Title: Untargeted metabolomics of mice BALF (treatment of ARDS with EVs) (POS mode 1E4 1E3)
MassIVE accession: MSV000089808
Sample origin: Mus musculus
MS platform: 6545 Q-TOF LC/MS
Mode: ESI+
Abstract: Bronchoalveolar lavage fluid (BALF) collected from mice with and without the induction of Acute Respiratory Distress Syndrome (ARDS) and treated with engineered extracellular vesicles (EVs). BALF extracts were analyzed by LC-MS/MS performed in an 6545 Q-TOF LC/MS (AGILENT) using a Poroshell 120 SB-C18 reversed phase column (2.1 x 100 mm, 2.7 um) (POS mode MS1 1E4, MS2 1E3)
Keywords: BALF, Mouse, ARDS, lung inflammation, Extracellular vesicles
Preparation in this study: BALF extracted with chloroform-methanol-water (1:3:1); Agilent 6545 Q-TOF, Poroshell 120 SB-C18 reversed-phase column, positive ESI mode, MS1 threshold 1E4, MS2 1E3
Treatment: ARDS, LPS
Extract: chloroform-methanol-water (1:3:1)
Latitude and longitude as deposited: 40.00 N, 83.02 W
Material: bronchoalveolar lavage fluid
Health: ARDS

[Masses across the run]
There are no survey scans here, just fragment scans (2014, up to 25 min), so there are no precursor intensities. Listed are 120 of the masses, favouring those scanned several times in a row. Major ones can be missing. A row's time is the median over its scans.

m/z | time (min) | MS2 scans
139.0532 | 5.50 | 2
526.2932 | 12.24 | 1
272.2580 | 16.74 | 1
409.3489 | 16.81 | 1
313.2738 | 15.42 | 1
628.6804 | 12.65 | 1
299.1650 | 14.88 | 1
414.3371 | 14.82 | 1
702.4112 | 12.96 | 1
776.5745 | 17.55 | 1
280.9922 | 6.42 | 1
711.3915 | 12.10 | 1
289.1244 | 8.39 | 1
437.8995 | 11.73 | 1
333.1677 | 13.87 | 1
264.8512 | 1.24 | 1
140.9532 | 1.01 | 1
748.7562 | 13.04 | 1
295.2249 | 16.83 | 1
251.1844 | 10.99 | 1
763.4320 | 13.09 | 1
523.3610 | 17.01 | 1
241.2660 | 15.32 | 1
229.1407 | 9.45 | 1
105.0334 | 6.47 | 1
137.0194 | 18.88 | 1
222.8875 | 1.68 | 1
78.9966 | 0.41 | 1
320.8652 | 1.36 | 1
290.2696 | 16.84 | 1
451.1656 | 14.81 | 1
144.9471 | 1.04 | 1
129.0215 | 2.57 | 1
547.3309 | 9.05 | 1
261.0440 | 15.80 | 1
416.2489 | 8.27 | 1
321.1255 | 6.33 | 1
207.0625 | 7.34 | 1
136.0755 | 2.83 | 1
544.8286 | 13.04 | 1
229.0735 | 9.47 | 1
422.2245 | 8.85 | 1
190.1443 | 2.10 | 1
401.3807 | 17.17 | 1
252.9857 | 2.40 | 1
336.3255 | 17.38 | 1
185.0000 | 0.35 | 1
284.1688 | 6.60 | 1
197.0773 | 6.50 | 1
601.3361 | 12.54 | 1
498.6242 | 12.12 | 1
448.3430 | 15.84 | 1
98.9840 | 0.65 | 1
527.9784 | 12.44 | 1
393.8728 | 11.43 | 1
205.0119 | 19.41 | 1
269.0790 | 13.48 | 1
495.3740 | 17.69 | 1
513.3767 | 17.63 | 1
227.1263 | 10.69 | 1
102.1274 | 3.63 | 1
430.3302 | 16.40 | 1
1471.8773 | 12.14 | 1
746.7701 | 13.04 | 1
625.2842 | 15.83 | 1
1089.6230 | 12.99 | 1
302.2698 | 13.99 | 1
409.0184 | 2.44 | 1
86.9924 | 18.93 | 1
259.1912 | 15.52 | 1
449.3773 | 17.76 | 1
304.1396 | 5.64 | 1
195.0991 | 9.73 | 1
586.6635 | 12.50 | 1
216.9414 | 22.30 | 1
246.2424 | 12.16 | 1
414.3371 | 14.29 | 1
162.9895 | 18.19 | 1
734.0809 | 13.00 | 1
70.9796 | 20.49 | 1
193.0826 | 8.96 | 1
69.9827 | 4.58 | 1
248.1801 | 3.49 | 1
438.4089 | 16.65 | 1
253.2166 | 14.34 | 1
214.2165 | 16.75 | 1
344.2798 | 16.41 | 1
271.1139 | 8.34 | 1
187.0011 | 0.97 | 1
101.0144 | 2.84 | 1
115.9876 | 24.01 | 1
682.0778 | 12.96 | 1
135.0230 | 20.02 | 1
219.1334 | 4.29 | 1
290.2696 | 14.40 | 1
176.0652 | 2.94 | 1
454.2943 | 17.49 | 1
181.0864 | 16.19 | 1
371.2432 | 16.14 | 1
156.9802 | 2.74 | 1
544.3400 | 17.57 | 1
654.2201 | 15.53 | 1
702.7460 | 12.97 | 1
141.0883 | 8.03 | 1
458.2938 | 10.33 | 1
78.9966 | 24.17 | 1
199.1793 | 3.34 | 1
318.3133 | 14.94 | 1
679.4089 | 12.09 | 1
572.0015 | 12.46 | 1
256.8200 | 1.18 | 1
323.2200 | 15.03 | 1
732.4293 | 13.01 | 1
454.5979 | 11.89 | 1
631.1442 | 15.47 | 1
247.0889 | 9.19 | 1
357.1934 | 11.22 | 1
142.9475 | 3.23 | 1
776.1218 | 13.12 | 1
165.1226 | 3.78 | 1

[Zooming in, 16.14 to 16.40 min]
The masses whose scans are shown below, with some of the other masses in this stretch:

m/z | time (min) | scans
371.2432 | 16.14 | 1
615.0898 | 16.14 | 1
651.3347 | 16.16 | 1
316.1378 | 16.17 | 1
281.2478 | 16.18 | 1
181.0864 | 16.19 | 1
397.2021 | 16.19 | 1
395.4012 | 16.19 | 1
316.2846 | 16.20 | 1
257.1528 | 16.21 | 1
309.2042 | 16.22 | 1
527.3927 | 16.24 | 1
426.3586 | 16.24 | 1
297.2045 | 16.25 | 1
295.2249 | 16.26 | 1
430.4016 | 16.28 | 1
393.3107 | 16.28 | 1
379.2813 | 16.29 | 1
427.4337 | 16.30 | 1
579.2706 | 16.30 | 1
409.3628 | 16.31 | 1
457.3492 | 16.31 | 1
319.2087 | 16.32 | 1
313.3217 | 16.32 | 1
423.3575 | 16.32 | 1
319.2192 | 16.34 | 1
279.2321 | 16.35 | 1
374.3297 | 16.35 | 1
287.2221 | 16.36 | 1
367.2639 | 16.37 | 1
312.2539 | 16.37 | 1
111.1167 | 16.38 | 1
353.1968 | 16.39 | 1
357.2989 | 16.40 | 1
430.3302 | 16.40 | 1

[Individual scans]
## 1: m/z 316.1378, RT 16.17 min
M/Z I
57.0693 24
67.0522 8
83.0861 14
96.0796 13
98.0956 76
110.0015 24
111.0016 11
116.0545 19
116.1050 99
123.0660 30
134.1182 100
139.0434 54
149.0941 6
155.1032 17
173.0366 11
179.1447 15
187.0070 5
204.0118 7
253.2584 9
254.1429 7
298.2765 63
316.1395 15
No confident formula. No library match.

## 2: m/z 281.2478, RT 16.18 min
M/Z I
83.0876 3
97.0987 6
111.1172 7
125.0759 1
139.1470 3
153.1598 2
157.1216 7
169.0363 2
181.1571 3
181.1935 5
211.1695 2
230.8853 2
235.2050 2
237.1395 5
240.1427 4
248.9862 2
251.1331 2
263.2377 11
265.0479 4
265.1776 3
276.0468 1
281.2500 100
Ion C18H33O2+, likely [M+H]+ of C18H32O2; structure open.
Peaks: 111.1172 C8H15+; 139.1470 C10H19+; 157.1216 C9H17O2+; 181.1571 C12H21O+; 181.1935 C13H25+; 211.1695 C13H23O2+ (C5H10 lost); 235.2050 C16H27O+ (C2H6O lost); 263.2377 C18H31O+ (H2O lost)

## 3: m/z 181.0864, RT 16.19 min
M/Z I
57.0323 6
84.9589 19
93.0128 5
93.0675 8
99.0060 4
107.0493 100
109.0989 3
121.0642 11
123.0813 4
Ion C10H13O3+, likely [M+H]+ of C10H12O3; structure open.
Ranked candidates for C10H12O3 [M+H]+: Methyl 3-(4-hydroxyphenyl)propionate, COC(=O)CCc1ccc(O)cc1, p=18%; not listed, p=82%
Peaks: 57.0323 C3H5O+; 99.0060 C4H3O3+ (C6H10 lost); 107.0493 C7H7O+ (C3H6O2 lost); 121.0642 C8H9O+ (C2H4O2 lost)

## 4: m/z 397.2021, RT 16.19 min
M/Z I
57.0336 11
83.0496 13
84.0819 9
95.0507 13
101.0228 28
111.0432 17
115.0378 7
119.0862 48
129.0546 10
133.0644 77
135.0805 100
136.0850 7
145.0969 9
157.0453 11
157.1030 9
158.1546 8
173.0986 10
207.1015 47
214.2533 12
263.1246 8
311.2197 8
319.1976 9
Ion C24H29O5+, likely [M+H]+ of C24H28O5; structure open.
Peaks: 57.0336 C3H5O+; 83.0496 C5H7O+; 95.0507 C6H7O+; 101.0228 C4H5O3+; 111.0432 C6H7O2+; 115.0378 C5H7O3+; 119.0862 C9H11+; 129.0546 C6H9O3+; 133.0644 C9H9O+; 135.0805 C9H11O+; 207.1015 C12H15O3+; 263.1246 C15H19O4+

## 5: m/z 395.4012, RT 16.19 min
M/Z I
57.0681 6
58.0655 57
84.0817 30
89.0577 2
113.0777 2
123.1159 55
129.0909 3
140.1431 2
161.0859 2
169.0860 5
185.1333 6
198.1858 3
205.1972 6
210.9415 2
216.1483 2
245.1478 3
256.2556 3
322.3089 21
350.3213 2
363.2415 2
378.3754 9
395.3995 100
[M+H]+ of C25H50N2O; a weak lead is N-(2,2,6,6-tetramethylpiperidin-4-yl)hexadecanamide, CCCCCCCCCCCCCCCC(=O)NC1CC(C)(C)NC(C)(C)C1 or something close to it. A better scan would help confirm this.
Peaks: 57.0681 C4H9+; 58.0655 C3H8N+; 84.0817 C5H10N+; 123.1159 C9H15+; 140.1431 C9H18N+; 198.1858 C12H24NO+; 322.3089 C21H40NO+ (C4H11N lost); 378.3754 C25H48NO+ (NH3 lost); 395.3995 C25H51N2O+ (precursor)

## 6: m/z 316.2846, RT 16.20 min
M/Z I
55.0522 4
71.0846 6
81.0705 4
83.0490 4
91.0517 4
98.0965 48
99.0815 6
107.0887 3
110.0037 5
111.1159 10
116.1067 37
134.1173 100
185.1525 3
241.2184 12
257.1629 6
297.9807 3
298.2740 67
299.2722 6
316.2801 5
Likely N,N-bis(2-hydroxypropyl)dodecanamide, CCCCCCCCCCCC(=O)N(CC(C)O)CC(C)O or a close isomer (C18H37NO3, [M+H]+).
Peaks: 55.0522 C4H7+; 71.0846 C5H11+; 81.0705 C6H9+; 98.0965 C6H12N+; 99.0815 C6H11O+; 111.1159 C8H15+; 116.1067 C6H14NO+; 134.1173 C6H16NO2+; 298.2740 C18H36NO2+ (H2O lost); 316.2801 C18H38NO3+ (precursor)

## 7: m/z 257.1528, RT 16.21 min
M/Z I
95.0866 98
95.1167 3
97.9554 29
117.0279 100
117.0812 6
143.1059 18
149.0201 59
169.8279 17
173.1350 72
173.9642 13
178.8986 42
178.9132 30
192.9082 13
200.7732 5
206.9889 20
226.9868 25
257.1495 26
Tentative composition C15H22NaO2+. A better scan would help confirm this. Some main peaks are unassigned, so the spectrum may be mixed.

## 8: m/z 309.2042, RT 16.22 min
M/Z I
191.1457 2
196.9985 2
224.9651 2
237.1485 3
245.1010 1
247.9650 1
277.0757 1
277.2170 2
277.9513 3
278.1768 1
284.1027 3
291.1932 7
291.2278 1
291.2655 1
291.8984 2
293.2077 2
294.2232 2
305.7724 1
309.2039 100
Tentative composition C16H30NaO4+. Another ion of the same compound would help confirm this.

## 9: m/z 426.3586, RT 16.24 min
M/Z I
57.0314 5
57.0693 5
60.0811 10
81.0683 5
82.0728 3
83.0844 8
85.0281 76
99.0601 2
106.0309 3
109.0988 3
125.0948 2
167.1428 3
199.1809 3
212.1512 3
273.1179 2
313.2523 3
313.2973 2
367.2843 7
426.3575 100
Level 3: CAR 18:1 | C25H47NO4 | [M+H]+. The chain is known only by its carbons and double bonds.
Peaks: 57.0314 C3H5O+; 57.0693 C4H9+; 60.0811 C3H10N+; 81.0683 C6H9+; 83.0844 C6H11+; 85.0281 C4H5O2+; 167.1428 C11H19O+; 367.2843 C22H39O4+ (C3H9N lost); 426.3575 C25H48NO4+ (precursor)

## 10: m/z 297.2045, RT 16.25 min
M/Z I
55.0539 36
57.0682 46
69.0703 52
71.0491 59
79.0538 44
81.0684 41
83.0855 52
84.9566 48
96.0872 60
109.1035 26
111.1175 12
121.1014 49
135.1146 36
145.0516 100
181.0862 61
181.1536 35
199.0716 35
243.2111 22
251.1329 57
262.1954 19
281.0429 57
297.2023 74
Tentative composition C15H30NaO4+. Another ion of the same compound would help confirm this.

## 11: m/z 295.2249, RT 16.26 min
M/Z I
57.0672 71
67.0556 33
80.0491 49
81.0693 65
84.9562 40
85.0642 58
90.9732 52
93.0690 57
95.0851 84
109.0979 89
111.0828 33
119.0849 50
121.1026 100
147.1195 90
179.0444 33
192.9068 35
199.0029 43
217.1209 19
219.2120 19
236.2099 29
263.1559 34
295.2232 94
No confident formula. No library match.

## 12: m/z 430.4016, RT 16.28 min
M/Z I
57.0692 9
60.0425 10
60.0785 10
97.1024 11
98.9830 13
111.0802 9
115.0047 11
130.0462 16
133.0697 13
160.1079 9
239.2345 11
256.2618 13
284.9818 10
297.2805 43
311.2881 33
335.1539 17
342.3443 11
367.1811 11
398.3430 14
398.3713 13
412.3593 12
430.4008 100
Tentative composition C27H53NNaO+. Another ion of the same compound would help confirm this.

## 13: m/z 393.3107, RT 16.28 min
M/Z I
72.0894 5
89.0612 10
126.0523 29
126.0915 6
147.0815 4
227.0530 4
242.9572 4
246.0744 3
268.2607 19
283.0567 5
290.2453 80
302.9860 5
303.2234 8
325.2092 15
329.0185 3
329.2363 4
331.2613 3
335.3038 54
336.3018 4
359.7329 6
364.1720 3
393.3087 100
[M+Na]+ of C21H42N2O3; a weak lead is Myristamidopropyl betaine, CCCCCCCCCCCCCC(=O)NCCC[N+](C)(C)CC(=O)[O-] or something close to it.
Peaks: 126.0523 C4H9NNaO2+; 126.0915 C7H12NO+; 147.0815 C10H11O+; 268.2607 C17H34NO+; 331.2613 C20H36NaO2+ (CH6N2O lost); 393.3087 C21H42N2NaO3+ (precursor)

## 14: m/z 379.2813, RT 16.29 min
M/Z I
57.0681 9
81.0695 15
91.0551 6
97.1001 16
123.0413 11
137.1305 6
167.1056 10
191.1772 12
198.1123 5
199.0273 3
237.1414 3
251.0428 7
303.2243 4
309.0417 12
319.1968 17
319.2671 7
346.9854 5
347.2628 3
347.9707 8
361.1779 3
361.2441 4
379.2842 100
Tentative composition C23H39O4+. A better scan would help confirm this.

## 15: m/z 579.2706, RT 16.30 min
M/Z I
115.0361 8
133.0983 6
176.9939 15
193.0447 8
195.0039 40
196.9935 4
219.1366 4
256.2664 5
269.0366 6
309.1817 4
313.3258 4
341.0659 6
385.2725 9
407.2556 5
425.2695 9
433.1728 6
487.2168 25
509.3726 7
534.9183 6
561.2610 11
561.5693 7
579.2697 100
Losses from the precursor: H2O to 561.2610. No confident formula. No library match.

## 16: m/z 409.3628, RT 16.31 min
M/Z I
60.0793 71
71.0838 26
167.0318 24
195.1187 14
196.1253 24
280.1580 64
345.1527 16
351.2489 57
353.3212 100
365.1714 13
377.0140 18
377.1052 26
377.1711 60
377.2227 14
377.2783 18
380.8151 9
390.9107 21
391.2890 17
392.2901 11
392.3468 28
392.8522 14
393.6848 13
No confident formula. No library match.

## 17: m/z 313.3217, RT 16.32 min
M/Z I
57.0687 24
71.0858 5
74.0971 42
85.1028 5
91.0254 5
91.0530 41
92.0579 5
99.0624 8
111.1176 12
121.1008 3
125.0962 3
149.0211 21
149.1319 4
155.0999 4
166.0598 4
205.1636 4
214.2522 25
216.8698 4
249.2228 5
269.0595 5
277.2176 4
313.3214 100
Ion C19H41N2O+, likely [M+H]+ of C19H40N2O; structure open. A better scan would help confirm this.
Peaks: 57.0687 C4H9+; 71.0858 C5H11+; 74.0971 C4H12N+; 85.1028 C6H13+; 91.0530 C7H7+; 111.1176 C8H15+; 121.1008 C9H13+; 125.0962 C8H13O+; 149.1319 C11H17+; 214.2522 C14H32N+ (C5H9NO lost); 313.3214 C19H41N2O+ (precursor)

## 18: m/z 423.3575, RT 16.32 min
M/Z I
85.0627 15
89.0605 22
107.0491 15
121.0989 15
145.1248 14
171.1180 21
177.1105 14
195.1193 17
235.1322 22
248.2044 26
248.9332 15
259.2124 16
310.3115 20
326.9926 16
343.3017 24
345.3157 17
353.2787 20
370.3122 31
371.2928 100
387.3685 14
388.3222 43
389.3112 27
Losses from the precursor: H2O + NH3 to 388.3222. Candidate ion formulas, none certain: C25H47N2O3+, score 0.66. If right, neutral C25H46N2O3, [M+H]+. Under C25H47N2O3+: assigned ions: 389.3112 C24H41N2O2+, 388.3222 C25H42NO2+, 370.3122 C25H40NO+, 353.2787 C20H37N2O3+, 345.3157 C24H41O+, 343.3017 C24H39O+, 310.3115 C20H40NO+, 171.1180 C13H15+, 121.0989 C9H13+, 107.0491 C7H7O+, 85.0627 C5H9O+. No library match.

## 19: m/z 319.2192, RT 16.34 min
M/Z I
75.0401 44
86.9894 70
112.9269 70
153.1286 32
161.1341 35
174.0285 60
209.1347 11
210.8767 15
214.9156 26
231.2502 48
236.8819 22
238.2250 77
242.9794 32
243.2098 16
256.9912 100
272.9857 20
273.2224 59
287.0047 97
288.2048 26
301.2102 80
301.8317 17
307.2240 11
Losses from the precursor: H2O to 301.2102. No confident formula. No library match.

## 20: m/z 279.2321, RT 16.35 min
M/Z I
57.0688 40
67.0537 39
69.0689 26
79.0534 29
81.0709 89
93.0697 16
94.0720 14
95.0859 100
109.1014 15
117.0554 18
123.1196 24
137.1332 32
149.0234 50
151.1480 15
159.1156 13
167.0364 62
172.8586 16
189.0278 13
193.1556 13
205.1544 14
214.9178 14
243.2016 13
The ion is C18H31O2+.
Peaks: 57.0688 C4H9+; 67.0537 C5H7+; 69.0689 C5H9+; 79.0534 C6H7+; 81.0709 C6H9+; 93.0697 C7H9+; 95.0859 C7H11+; 109.1014 C8H13+; 137.1332 C10H17+; 151.1480 C11H19+

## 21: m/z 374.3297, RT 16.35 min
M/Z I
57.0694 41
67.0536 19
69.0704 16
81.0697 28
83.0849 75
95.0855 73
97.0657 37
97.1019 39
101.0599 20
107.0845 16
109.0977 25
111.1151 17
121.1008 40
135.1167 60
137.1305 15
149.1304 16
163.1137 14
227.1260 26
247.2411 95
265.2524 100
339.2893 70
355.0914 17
Level 3: C21H40O4 | [M+NH4]+ | MG 18:1 or isomer.
Peaks: 81.0697 C6H9+; 83.0849 C6H11+; 95.0855 C7H11+; 97.0657 C6H9O+; 97.1019 C7H13+; 107.0845 C8H11+; 111.1151 C8H15+; 121.1008 C9H13+; 135.1167 C10H15+; 137.1305 C10H17+; 149.1304 C11H17+; 247.2411 C18H31+; 265.2524 C18H33O+; 339.2893 C21H39O3+ (H2O + NH3 lost)

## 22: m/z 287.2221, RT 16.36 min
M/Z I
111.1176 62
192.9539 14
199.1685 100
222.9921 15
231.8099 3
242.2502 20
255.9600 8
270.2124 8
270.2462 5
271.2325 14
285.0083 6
Ion C16H31O4+, likely [M+H]+ of C16H30O4; structure open.
Ranked candidates for C16H30O4 [M+H]+: 2,2,4-Trimethyl-1,3-pentadienol diisobutyrate, CC(C)C(=O)OCC(C)(C)C(OC(=O)C(C)C)C(C)C, p=33%; 2,4,4-trimethylpentane-1,3-diyl bis(2-methylpropanoate), CC(C)C(=O)OCC(C)C(OC(=O)C(C)C)C(C)(C)C, p=7%; not listed, p=60%
Peaks: 111.1176 C8H15+; 199.1685 C12H23O2+ (C4H8O2 lost)

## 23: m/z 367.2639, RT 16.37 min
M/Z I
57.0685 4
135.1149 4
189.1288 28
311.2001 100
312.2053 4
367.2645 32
Tentative composition C25H35O2+.
Peaks: 57.0685 C4H9+; 189.1288 C13H17O+; 311.2001 C21H27O2+ (C4H8 lost); 367.2645 C25H35O2+ (precursor)

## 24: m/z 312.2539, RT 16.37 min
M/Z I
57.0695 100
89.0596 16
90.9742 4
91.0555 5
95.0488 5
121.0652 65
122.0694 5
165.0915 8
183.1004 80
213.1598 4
Tentatively NP-40, CC(C)(C)CC(C)(C)c1ccc(OCCOCCO)cc1 (C18H30O3, [M+NH4]+).
Ranked candidates for C18H30O3 [M+NH4]+: NP-40, CC(C)(C)CC(C)(C)c1ccc(OCCOCCO)cc1, p=51%; 2-[2-[2-(2,4,4-trimethylpentan-2-yl)phenoxy]ethoxy]ethanol, CC(C)(C)CC(C)(C)c1ccccc1OCCOCCO, p=4%; not listed, p=45%
Peaks: 57.0695 C4H9+; 91.0555 C7H7+; 95.0488 C6H7O+; 121.0652 C8H9O+; 165.0915 C10H13O2+; 183.1004 C10H15O3+

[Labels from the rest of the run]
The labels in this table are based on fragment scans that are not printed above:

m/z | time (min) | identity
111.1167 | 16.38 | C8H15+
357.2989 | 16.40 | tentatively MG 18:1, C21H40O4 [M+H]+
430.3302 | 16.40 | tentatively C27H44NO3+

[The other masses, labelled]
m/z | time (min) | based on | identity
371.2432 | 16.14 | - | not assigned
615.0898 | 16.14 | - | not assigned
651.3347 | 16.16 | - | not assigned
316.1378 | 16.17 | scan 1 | not assigned
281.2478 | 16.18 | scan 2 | probably C18H32O2 [M+H]+
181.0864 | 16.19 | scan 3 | probably C10H12O3 [M+H]+
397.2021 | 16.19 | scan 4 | probably C24H28O5 [M+H]+
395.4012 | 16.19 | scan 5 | tentatively N-(2,2,6,6-tetramethylpiperidin-4-yl)hexadecanamide or an isomer, C25H50N2O [M+H]+, usually a lab contaminant
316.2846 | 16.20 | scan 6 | likely N,N-bis(2-hydroxypropyl)dodecanamide or an isomer, C18H37NO3 [M+H]+, usually a lab contaminant
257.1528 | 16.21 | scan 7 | tentatively C15H22NaO2+ (the spectrum may be mixed)
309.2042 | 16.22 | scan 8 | tentatively C16H30NaO4+
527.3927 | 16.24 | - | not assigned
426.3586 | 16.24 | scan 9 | CAR 18:1, C25H47NO4 [M+H]+
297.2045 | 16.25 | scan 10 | tentatively C15H30NaO4+
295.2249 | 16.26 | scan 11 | not assigned
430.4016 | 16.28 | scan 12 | tentatively C27H53NNaO+
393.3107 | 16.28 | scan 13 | tentatively Myristamidopropyl betaine or an isomer, C21H42N2O3 [M+Na]+, usually a lab contaminant
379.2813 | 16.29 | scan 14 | tentatively C23H39O4+
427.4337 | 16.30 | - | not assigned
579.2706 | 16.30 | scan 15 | not assigned
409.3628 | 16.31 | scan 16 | not assigned
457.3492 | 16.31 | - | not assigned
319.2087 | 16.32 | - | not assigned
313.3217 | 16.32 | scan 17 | probably C19H40N2O [M+H]+
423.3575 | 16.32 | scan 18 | not assigned
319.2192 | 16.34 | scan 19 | not assigned
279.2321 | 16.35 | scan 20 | C18H31O2+
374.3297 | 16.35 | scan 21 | tentatively MG 18:1 or an isomer, C21H40O4 [M+NH4]+
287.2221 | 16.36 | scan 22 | probably C16H30O4 [M+H]+
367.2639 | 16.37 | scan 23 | tentatively C25H35O2+
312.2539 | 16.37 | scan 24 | tentatively NP-40, C18H30O3 [M+NH4]+, usually a lab contaminant
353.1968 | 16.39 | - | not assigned